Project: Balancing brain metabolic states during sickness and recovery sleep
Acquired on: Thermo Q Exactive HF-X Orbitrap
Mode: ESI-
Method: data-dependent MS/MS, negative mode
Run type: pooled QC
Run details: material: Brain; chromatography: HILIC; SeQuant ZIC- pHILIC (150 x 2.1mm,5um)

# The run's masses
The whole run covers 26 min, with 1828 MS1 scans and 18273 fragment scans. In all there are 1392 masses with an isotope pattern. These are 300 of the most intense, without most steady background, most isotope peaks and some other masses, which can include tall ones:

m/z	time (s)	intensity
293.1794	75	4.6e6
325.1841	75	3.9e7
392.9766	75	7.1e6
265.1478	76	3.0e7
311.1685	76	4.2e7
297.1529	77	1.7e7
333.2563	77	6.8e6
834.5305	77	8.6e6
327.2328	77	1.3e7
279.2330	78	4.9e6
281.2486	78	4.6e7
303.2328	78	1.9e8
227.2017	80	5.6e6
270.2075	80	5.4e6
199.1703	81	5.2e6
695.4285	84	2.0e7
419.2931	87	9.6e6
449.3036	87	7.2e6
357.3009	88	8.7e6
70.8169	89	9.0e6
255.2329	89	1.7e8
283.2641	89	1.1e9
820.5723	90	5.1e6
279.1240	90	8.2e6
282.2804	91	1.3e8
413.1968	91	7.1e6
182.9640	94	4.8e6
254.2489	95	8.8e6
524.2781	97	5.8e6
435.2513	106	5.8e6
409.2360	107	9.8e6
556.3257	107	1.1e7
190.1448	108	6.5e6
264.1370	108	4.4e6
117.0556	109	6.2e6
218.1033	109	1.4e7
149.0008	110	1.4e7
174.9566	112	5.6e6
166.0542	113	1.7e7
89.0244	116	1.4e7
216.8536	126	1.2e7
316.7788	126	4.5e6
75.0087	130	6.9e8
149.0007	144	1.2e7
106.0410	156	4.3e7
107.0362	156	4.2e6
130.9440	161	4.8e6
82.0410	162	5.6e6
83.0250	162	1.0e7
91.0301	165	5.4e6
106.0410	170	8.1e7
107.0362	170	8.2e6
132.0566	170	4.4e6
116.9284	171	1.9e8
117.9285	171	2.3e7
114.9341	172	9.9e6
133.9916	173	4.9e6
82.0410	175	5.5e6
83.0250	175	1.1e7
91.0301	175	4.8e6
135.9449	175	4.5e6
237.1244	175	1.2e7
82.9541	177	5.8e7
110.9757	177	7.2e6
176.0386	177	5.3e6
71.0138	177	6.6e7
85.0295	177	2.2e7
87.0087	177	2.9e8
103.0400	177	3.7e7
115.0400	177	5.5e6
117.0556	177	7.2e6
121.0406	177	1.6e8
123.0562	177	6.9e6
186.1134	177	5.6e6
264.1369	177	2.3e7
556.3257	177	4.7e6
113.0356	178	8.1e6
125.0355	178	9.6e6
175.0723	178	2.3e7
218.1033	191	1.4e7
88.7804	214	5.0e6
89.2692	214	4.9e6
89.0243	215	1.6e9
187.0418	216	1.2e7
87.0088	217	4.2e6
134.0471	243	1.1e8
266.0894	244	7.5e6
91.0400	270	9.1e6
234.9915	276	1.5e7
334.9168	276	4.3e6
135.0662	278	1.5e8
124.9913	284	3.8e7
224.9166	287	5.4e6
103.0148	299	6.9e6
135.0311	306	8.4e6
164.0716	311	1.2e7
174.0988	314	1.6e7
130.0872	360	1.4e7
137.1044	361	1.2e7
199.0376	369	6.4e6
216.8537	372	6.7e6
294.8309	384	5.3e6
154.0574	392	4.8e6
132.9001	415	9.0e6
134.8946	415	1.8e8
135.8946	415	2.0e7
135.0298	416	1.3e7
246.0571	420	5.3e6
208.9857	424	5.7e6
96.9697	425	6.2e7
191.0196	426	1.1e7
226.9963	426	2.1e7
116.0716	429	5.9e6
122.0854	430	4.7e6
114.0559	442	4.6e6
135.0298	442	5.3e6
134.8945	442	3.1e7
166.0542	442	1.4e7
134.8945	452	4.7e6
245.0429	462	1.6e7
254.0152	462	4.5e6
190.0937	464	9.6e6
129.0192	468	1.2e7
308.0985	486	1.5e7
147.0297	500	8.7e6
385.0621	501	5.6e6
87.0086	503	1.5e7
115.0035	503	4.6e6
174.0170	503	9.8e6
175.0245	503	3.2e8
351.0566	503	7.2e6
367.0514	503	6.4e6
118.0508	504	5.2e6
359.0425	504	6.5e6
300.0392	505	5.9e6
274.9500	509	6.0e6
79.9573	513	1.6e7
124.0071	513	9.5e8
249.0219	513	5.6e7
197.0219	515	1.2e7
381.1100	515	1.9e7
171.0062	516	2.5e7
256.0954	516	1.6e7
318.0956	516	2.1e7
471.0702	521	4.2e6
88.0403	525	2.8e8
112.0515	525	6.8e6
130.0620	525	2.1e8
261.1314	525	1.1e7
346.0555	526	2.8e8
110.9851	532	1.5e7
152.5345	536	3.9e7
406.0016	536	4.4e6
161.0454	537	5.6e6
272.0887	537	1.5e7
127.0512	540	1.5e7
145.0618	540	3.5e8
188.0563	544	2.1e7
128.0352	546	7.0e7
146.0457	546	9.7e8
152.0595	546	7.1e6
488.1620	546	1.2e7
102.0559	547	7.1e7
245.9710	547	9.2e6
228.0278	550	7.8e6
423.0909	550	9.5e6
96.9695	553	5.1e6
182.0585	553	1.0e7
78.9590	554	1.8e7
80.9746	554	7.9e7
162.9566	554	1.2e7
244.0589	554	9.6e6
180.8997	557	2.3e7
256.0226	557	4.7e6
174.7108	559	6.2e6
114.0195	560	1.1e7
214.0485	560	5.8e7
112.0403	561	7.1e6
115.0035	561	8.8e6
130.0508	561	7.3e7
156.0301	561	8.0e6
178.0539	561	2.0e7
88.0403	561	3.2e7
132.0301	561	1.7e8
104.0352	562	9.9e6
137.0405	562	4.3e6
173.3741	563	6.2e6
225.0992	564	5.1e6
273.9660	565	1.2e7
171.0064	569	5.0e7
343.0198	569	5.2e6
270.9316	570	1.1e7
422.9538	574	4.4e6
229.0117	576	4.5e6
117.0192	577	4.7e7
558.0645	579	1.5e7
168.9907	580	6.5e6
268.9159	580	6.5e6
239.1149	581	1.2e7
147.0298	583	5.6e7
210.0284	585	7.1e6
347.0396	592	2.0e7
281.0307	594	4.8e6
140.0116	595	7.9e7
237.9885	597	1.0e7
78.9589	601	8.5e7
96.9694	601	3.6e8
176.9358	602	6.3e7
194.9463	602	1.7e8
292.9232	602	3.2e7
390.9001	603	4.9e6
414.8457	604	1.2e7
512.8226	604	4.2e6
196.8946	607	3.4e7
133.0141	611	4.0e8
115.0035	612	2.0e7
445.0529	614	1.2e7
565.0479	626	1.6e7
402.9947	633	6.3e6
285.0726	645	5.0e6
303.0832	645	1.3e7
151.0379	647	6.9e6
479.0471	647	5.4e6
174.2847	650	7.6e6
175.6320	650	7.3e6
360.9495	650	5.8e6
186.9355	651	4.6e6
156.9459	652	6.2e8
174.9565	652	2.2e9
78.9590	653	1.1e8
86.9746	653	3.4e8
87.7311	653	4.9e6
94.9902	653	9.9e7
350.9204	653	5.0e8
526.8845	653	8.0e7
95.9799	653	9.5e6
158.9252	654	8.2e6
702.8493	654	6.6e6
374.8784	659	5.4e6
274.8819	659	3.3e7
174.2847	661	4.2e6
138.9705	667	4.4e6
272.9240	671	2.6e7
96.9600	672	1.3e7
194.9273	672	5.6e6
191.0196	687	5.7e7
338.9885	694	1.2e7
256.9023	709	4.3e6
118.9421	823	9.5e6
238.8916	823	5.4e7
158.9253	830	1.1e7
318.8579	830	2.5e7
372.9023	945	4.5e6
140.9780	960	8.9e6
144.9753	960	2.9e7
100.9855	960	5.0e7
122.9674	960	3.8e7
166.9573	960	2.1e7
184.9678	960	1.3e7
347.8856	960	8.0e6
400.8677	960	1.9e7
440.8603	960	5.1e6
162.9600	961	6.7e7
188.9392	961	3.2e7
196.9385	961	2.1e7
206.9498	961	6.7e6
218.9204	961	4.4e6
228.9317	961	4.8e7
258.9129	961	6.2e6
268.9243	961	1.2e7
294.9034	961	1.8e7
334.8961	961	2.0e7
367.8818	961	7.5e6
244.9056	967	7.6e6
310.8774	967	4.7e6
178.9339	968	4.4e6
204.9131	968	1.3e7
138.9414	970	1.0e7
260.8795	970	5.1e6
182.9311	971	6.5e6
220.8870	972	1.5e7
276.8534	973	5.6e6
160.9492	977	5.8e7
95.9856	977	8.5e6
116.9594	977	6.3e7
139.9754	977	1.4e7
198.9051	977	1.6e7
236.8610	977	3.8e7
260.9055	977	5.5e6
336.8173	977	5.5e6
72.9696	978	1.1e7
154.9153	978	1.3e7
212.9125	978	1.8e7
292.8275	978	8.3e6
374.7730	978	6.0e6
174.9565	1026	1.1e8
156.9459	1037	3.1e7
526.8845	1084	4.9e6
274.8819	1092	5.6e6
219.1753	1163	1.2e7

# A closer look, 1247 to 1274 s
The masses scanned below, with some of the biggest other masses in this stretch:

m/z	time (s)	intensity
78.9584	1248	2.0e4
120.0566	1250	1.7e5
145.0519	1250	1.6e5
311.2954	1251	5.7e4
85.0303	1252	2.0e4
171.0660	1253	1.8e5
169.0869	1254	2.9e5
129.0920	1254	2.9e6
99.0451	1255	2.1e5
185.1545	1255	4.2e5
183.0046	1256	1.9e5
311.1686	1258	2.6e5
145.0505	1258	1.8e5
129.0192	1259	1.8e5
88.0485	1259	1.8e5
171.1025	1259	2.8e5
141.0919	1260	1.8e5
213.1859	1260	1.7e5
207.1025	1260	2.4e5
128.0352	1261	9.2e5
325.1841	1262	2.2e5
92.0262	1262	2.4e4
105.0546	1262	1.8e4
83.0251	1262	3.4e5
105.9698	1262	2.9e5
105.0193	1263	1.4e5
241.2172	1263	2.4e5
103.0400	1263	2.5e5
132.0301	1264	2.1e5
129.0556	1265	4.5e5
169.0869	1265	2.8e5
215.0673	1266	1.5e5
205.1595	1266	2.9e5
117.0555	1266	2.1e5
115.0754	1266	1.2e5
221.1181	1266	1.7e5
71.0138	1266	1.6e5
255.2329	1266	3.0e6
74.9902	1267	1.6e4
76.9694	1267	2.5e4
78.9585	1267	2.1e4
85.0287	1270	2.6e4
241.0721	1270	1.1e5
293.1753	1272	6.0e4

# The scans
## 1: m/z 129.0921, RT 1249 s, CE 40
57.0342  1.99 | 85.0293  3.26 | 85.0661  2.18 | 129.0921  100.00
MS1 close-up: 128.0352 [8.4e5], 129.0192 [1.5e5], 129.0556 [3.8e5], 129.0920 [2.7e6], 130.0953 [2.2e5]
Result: Likely formula C7H14O2 ([M-H]-, ion C7H13O2-).
Peak assignments:
  129.0921 C7H13O2- precursor
  85.0661 C5H9O- (C2H4O lost)
  85.0293 C4H5O2- (C3H8 lost)
  57.0342 C3H5O- (C4H8O lost)

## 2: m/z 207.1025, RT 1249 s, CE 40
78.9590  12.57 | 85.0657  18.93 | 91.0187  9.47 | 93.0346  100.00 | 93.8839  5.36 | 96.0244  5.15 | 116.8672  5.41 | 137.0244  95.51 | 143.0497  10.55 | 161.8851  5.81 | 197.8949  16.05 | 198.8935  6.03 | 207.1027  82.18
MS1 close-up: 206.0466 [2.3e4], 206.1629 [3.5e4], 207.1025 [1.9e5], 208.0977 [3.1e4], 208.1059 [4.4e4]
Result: Likely formula C12H16O3 ([M-H]-, ion C12H15O3-). Class: Benzene and substituted derivatives.
Ranked candidates for C12H16O3 [M-H]-:
  0.35 Isoamyl salicylate, CC(C)CCOC(=O)c1ccccc1O
  0.21 Amyl salicylate, CCCCCOC(=O)c1ccccc1O
  0.04 2-methylbutyl 2-hydroxybenzoate, CCC(C)COC(=O)c1ccccc1O
  0.40 none of these
Peak assignments:
  207.1027 C12H15O3- precursor
  143.0497 C10H7O-
  137.0244 C7H5O3- (C5H10 lost)
  93.0346 C6H5O-
  85.0657 C5H9O-

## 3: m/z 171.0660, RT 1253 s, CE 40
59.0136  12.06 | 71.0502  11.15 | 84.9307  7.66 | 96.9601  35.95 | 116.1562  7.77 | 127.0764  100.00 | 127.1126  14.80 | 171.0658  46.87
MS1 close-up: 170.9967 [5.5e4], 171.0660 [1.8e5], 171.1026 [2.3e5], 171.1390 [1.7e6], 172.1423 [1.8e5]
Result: Composition C8H11O4-; not identified further.
Peak assignments:
  171.0658 C8H11O4- precursor
  127.0764 C7H11O2- (CO2 lost)
  71.0502 C4H7O-
  59.0136 C2H3O2-

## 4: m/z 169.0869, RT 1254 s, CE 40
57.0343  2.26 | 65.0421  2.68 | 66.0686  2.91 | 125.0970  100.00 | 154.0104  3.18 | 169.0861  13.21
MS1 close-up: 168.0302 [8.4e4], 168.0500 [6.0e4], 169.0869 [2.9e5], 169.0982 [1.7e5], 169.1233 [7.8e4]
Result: Likely formula C9H14O3 ([M-H]-, ion C9H13O3-).
Ranked candidates for C9H14O3 [M-H]-:
  0.08 CC(=O)C1CC(C(=O)O)C1(C)C
  0.06 2,2-dimethyl-4-oxocyclohexane-1-carboxylic acid, CC1(C)CC(=O)CCC1C(=O)O
  0.06 2,2-dimethyl-5-oxocyclohexane-1-carboxylic acid, CC1(C)CCC(=O)CC1C(=O)O
  0.80 none of these
Peak assignments:
  169.0861 C9H13O3- precursor
  125.0970 C8H13O- (CO2 lost)

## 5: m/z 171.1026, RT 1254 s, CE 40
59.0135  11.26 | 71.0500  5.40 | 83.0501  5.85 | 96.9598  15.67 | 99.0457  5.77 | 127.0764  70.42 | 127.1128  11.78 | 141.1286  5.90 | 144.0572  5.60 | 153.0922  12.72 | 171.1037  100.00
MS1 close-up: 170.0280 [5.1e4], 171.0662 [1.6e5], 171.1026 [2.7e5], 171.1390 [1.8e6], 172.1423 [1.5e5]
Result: Composition C9H15O3-; not identified further.
Peak assignments:
  171.1037 C9H15O3- precursor
  153.0922 C9H13O2- (H2O lost)
  127.1128 C8H15O- (CO2 lost)
  127.0764 C7H11O2- (C2H4O lost)
  99.0457 C5H7O2- (C4H8O lost)
  83.0501 C5H7O- (C4H8O2 lost)
  71.0500 C4H7O-
  59.0135 C2H3O2-

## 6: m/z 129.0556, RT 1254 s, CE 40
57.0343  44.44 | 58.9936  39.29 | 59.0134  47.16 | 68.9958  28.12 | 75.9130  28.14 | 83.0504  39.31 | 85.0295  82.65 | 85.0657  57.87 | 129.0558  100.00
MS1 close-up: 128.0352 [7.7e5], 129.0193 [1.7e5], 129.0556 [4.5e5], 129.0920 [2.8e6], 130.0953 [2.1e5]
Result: Composition C6H9O3-; not identified further.
Peak assignments:
  129.0558 C6H9O3- precursor
  85.0657 C5H9O- (CO2 lost)
  85.0295 C4H5O2- (C2H4O lost)
  83.0504 C5H7O- (CH2O2 lost)
  59.0134 C2H3O2- (C4H6O lost)
  57.0343 C3H5O- (C3H4O2 lost)

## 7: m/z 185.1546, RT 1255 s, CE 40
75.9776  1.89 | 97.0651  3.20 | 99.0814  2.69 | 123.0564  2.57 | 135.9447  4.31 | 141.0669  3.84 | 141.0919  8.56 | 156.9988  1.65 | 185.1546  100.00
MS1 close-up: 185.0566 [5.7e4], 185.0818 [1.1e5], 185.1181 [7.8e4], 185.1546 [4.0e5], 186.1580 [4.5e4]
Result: Likely formula C11H22O2 ([M-H]-, ion C11H21O2-).
Peak assignments:
  185.1546 C11H21O2- precursor
  141.0919 C8H13O2- (C3H8 lost)
  99.0814 C6H11O- (C5H10O lost)
  97.0651 C6H9O- (C5H12O lost)

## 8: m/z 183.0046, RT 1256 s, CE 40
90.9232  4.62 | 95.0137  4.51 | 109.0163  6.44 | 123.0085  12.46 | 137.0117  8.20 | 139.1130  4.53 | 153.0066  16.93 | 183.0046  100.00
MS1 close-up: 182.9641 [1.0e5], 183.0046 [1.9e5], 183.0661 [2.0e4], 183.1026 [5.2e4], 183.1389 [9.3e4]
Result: [M-H]-, C6H4N2O5, O=[N+]([O-])c1ccc(O)c([N+](=O)[O-])c1, 2,4-Dinitrophenol [level 2].
Peak assignments:
  183.0046 C6H3N2O5- precursor
  109.0163 C5H3NO2-•
  95.0137 C5H3O2- (CN2O3 lost)

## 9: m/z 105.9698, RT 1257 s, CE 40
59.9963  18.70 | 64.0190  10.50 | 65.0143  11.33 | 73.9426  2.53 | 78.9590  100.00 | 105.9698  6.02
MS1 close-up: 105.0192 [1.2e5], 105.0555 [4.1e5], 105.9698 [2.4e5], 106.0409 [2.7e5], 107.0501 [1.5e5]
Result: Composition CHNO3P-; not identified further. This ion alone may not settle the call.
Peak assignments:
  105.9698 CHNO3P- precursor
  78.9590 O3P- (HCN lost)

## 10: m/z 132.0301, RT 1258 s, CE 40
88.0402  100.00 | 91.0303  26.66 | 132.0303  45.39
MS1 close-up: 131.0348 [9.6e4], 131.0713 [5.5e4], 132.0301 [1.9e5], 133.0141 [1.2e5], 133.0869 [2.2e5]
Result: Composition C4H6NO4-; not identified further.
Peak assignments:
  132.0303 C4H6NO4- precursor
  88.0402 C3H6NO2- (CO2 lost)

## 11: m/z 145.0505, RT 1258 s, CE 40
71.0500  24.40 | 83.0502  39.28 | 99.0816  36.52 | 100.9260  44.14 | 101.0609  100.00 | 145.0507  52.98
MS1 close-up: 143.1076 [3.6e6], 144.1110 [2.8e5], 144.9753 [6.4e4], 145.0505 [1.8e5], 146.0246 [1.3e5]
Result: Composition C6H9O4-; not identified further.
Peak assignments:
  145.0507 C6H9O4- precursor
  101.0609 C5H9O2- (CO2 lost)
  83.0502 C5H7O- (CH2O3 lost)
  71.0500 C4H7O- (C2H2O3 lost)

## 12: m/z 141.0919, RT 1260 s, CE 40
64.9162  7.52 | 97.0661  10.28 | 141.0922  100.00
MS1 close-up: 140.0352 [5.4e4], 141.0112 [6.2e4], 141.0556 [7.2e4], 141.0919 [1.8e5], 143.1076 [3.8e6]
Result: Composition C8H13O2-; not identified further. Possibly formed in the source.
Peak assignments:
  141.0922 C8H13O2- precursor
  97.0661 C6H9O- (C2H4O lost)

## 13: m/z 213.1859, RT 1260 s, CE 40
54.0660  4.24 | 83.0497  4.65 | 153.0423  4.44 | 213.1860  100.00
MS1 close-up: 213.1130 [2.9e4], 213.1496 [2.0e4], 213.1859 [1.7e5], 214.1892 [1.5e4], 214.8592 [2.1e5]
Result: Composition C13H25O2-; not identified further.

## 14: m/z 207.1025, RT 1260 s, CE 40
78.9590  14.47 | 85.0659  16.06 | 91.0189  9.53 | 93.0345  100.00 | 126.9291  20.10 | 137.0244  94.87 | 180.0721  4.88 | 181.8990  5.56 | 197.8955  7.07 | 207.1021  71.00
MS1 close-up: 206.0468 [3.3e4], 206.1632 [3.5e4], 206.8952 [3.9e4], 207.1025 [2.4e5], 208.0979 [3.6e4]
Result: Likely formula C12H16O3 ([M-H]-, ion C12H15O3-).
Ranked candidates for C12H16O3 [M-H]-:
  0.36 Isoamyl salicylate, CC(C)CCOC(=O)c1ccccc1O
  0.21 Amyl salicylate, CCCCCOC(=O)c1ccccc1O
  0.04 2-methylbutyl 2-hydroxybenzoate, CCC(C)COC(=O)c1ccccc1O
  0.39 none of these
Peak assignments:
  207.1021 C12H15O3- precursor
  137.0244 C7H5O3- (C5H10 lost)
  93.0345 C6H5O-
  85.0659 C5H9O-

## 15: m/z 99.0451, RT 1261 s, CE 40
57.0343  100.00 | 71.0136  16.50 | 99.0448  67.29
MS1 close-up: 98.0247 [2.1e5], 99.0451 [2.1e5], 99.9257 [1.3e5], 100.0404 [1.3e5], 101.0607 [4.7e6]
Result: Likely formula C5H8O2 ([M-H]-, ion C5H7O2-).
Ranked candidates for C5H8O2 [M-H]-:
  0.08 Acetylacetone, CC(=O)CC(C)=O
  0.03 3-hydroxy-3-methylcyclobutan-1-one, CC1(O)CC(=O)C1
  0.03 CCC(=O)C(C)=O
  0.86 none of these
Peak assignments:
  99.0448 C5H7O2- precursor
  71.0136 C3H3O2- (C2H4 lost)
  57.0343 C3H5O- (C2H2O lost)

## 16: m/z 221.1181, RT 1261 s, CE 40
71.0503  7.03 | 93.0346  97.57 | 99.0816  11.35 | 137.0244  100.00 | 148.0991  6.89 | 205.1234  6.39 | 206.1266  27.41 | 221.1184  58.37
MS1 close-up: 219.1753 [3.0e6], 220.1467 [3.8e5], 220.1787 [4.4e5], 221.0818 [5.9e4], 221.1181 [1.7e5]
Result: Tentatively Hexyl salicylate, CCCCCCOC(=O)c1ccccc1O or a related isomer (C13H18O3, [M-H]-). The spectrum may be mixed.
Ranked candidates for C13H18O3 [M-H]-:
  0.41 Hexyl salicylate, CCCCCCOC(=O)c1ccccc1O
  0.59 none of these
Peak assignments:
  221.1184 C13H17O3- precursor
  137.0244 C7H5O3- (C6H12 lost)
  99.0816 C6H11O-
  93.0346 C6H5O-
  71.0503 C4H7O-

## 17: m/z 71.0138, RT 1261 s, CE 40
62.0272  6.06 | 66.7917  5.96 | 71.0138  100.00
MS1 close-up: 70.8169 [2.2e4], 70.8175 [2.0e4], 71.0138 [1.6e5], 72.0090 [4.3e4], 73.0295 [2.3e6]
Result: Ion formula probably C3H3O2-. Possibly formed in the source.

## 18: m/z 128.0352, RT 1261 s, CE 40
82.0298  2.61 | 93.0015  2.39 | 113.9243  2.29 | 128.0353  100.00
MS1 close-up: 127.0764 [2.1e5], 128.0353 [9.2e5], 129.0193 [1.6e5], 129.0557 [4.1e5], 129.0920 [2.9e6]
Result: Composition C5H6NO3-; not identified further.

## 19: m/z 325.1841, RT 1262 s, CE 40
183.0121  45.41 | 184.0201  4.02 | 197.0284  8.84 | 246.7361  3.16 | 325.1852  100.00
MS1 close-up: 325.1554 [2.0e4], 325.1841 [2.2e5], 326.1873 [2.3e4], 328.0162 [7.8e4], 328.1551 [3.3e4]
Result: Likely formula C18H30O3S ([M-H]-, ion C18H29O3S-).
Ranked candidates for C18H30O3S [M-H]-:
  0.09 4-dodecan-3-ylbenzenesulfonic acid, CCCCCCCCCC(CC)c1ccc(S(=O)(=O)O)cc1
  0.09 4-dodecan-6-ylbenzenesulfonic acid, CCCCCCC(CCCCC)c1ccc(S(=O)(=O)O)cc1
  0.06 4-dodecan-2-ylbenzenesulfonic acid, CCCCCCCCCCC(C)c1ccc(S(=O)(=O)O)cc1
  0.05 Dodecylbenzenesulfonic acid, CCCCCCCCCCCCc1ccc(S(=O)(=O)O)cc1
  0.71 none of these
Peak assignments:
  325.1852 C18H29O3S- precursor
  197.0284 C9H9O3S-
  183.0121 C8H7O3S-

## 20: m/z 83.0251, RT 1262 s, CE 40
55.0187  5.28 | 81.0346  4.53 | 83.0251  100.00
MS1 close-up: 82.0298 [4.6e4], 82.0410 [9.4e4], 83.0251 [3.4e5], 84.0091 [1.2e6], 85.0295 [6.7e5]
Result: Likely formula C3H4N2O ([M-H]-, ion C3H3N2O-).

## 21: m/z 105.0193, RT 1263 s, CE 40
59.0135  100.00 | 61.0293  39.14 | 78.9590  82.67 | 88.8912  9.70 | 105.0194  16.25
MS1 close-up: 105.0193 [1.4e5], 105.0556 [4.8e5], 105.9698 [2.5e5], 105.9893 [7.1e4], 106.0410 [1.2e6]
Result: Composition C3H5O4-; not identified further.
Peak assignments:
  105.0194 C3H5O4- precursor
  61.0293 C2H5O2- (CO2 lost)
  59.0135 C2H3O2- (CH2O2 lost)

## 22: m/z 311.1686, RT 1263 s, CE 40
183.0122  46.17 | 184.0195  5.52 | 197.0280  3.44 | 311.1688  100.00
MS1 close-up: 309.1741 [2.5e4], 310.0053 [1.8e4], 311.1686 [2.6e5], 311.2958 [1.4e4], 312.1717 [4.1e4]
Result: Composition C17H27O3S-; not identified further. Class: Benzene and substituted derivatives.
Peak assignments:
  311.1688 C17H27O3S- precursor
  197.0280 C9H9O3S-
  184.0195 C8H8O3S-•
  183.0122 C8H7O3S-

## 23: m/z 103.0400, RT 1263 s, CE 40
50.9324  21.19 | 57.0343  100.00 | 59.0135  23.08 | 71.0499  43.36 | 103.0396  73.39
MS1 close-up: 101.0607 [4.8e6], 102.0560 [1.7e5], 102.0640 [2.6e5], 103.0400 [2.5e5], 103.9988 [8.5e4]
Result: Composition C4H7O3-; not identified further.
Peak assignments:
  103.0396 C4H7O3- precursor
  59.0135 C2H3O2- (C2H4O lost)
  57.0343 C3H5O- (CH2O2 lost)

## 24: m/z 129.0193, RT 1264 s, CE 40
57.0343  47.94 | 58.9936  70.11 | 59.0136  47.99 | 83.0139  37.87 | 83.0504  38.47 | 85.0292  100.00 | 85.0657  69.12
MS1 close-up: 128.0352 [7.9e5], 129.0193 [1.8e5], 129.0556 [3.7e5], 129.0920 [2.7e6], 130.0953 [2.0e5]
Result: Composition C5H5O4-; not identified further.
Peak assignments:
  85.0292 C4H5O2- (CO2 lost)
  83.0139 C4H3O2- (CH2O2 lost)
  59.0136 C2H3O2- (C3H2O2 lost)
  57.0343 C3H5O- (C2O3 lost)

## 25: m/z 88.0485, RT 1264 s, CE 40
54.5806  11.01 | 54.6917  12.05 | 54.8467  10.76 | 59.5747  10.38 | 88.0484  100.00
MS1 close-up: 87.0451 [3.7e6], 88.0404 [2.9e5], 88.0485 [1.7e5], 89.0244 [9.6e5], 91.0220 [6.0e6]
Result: Ion formula probably C4H7O2-. The selected precursor is its M+1 isotope peak. The spectrum may be mixed.

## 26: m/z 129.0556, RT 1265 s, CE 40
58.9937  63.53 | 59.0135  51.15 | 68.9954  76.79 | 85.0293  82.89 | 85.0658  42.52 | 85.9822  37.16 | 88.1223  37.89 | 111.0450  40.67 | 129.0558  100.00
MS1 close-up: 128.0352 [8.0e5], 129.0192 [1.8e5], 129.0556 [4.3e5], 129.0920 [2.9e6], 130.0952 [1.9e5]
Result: Ion formula probably C6H9O3-. The spectrum may be mixed.
Peak assignments:
  129.0558 C6H9O3- precursor
  111.0450 C6H7O2- (H2O lost)
  85.0658 C5H9O- (CO2 lost)
  85.0293 C4H5O2- (C2H4O lost)
  59.0135 C2H3O2- (C4H6O lost)

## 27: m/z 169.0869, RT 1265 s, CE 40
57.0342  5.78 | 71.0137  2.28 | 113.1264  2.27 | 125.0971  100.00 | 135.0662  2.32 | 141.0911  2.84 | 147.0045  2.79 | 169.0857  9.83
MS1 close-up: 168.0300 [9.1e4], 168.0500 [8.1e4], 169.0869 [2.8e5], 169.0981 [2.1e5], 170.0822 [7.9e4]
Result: Likely formula C9H14O3 ([M-H]-, ion C9H13O3-). A better scan would help confirm this. The spectrum may be mixed.
Ranked candidates for C9H14O3 [M-H]-:
  0.12 CC(=O)C1CC(C(=O)O)C1(C)C
  0.05 2,2-dimethyl-4-oxocyclohexane-1-carboxylic acid, CC1(C)CC(=O)CCC1C(=O)O
  0.05 2,2-dimethyl-5-oxocyclohexane-1-carboxylic acid, CC1(C)CCC(=O)CC1C(=O)O
  0.78 none of these
Peak assignments:
  169.0857 C9H13O3- precursor
  125.0971 C8H13O- (CO2 lost)
  57.0342 C3H5O-

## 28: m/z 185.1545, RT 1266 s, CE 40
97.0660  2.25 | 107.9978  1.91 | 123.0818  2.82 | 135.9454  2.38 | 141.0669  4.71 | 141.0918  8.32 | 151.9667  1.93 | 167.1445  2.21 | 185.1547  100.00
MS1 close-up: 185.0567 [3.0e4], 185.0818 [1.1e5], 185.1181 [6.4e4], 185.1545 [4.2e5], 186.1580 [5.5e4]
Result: Likely formula C11H22O2 ([M-H]-, ion C11H21O2-).
Peak assignments:
  185.1547 C11H21O2- precursor
  167.1445 C11H19O- (H2O lost)
  141.0918 C8H13O2- (C3H8 lost)
  123.0818 C8H11O-
  97.0660 C6H9O- (C5H12O lost)

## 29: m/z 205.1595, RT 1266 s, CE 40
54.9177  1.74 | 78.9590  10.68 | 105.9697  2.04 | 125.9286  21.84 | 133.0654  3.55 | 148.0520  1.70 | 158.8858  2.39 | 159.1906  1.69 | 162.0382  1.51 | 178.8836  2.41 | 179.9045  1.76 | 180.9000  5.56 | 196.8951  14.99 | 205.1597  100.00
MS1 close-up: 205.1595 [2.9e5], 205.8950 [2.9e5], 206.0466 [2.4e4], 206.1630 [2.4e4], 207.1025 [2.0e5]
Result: Ion formula probably C14H21O-. This spectrum alone may not be enough to confirm it.

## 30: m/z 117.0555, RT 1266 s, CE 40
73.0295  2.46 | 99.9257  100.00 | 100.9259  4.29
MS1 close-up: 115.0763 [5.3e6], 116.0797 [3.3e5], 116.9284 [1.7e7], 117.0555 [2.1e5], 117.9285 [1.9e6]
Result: Ion formula probably C5H9O3-. This ion alone may not settle the call. The spectrum may be mixed.

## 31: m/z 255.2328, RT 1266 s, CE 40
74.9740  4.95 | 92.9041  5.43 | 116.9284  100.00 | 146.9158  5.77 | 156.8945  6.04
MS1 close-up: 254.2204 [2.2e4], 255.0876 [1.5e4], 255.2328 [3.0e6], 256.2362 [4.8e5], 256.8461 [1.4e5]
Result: Composition C16H31O2-; not identified further. Much of the strong signal is not assigned to this ion.

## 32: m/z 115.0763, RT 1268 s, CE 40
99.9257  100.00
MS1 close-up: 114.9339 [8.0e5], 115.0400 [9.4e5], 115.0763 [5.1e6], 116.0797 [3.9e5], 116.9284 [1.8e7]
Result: Ion formula probably C6H11O2-. This ion alone may not settle the call. Much of the strong signal is not assigned to this ion.

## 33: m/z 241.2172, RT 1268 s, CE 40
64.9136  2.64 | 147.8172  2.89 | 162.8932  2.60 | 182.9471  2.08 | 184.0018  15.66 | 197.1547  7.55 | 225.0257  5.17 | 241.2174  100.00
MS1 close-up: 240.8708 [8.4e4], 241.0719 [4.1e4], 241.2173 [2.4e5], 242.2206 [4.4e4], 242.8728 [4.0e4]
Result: Likely formula C15H30O2 ([M-H]-, ion C15H29O2-).

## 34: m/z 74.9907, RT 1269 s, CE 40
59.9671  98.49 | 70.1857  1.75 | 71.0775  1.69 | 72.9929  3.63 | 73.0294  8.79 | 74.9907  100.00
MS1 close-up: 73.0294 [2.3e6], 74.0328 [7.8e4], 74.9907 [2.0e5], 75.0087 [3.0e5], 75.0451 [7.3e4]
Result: Likely formula C2H4OS ([M-H]-, ion C2H3OS-). The spectrum may be mixed.
Ranked candidates for C2H4OS [M-H]-:
  0.55 Thioacetic acid, CC(=O)S
  0.45 none of these

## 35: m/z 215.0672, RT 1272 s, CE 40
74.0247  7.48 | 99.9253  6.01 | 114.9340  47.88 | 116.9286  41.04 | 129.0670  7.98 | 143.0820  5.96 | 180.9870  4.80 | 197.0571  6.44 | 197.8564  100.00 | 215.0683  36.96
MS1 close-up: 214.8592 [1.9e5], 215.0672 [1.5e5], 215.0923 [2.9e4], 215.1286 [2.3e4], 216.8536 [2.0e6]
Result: No formula scored well. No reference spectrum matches. The spectrum may be mixed.

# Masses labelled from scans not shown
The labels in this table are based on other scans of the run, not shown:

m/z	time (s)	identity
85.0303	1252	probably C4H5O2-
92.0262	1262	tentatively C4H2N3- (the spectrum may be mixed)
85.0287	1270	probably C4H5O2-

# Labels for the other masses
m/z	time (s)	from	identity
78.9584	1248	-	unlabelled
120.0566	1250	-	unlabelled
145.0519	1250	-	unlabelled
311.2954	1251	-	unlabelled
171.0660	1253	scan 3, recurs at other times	C8H11O4- (perhaps background, or a peak's tail)
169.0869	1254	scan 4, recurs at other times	probably C9H14O3 [M-H]- (perhaps background, or a peak's tail)
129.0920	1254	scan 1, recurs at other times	probably C7H14O2 [M-H]- (perhaps background, or a peak's tail)
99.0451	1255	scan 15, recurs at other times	probably C5H8O2 [M-H]- (perhaps background, or a peak's tail)
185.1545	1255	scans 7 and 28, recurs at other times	probably C11H22O2 [M-H]- (perhaps background, or a peak's tail)
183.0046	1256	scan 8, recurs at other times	putatively 2,4-Dinitrophenol, C6H4N2O5 [M-H]- (perhaps background, or a peak's tail)
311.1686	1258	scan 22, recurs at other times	C17H27O3S- (perhaps background, or a peak's tail)
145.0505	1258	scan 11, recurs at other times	C6H9O4- (perhaps background, or a peak's tail)
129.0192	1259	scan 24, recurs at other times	C5H5O4- (perhaps background, or a peak's tail)
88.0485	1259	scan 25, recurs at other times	perhaps an isotope peak of C4H7O2- (perhaps background, or a peak's tail)
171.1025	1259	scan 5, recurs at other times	C9H15O3- (perhaps background, or a peak's tail)
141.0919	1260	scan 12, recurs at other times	probably C8H13O2- (perhaps background, or a peak's tail)
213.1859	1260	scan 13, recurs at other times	probably C13H25O2- (perhaps background, or a peak's tail)
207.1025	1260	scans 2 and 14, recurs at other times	probably C12H16O3 [M-H]- (perhaps background, or a peak's tail)
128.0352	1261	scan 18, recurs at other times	probably C5H6NO3- (perhaps background, or a peak's tail)
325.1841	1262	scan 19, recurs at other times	probably C18H30O3S [M-H]- (perhaps background, or a peak's tail)
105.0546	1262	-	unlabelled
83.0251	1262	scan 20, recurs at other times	probably C3H4N2O [M-H]- (perhaps background, or a peak's tail)
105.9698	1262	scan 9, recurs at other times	probably CHNO3P- (perhaps background, or a peak's tail)
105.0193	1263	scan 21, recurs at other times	C3H5O4- (perhaps background, or a peak's tail)
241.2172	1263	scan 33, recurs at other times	probably C15H30O2 [M-H]- (perhaps background, or a peak's tail)
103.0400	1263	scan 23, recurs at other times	C4H7O3- (perhaps background, or a peak's tail)
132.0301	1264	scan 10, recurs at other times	C4H6NO4- (perhaps background, or a peak's tail)
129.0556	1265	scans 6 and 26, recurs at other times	C6H9O3- (perhaps background, or a peak's tail)
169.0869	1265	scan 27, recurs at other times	probably C9H14O3 [M-H]- (the spectrum may be mixed) (perhaps background, or a peak's tail)
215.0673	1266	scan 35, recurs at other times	unlabelled (perhaps background, or a peak's tail)
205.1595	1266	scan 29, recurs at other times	tentatively C14H21O- (perhaps background, or a peak's tail)
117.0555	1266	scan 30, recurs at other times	tentatively C5H9O3- (the spectrum may be mixed) (perhaps background, or a peak's tail)
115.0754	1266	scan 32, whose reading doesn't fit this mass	unlabelled
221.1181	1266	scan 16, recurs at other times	tentatively Hexyl salicylate or an isomer, C13H18O3 [M-H]- (the spectrum may be mixed) (perhaps background, or a peak's tail)
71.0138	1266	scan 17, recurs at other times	tentatively C3H3O2- (perhaps background, or a peak's tail)
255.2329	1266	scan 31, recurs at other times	probably C16H31O2- (the spectrum may be mixed) (perhaps background, or a peak's tail)
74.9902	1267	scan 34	probably C2H4OS [M-H]- (the spectrum may be mixed)
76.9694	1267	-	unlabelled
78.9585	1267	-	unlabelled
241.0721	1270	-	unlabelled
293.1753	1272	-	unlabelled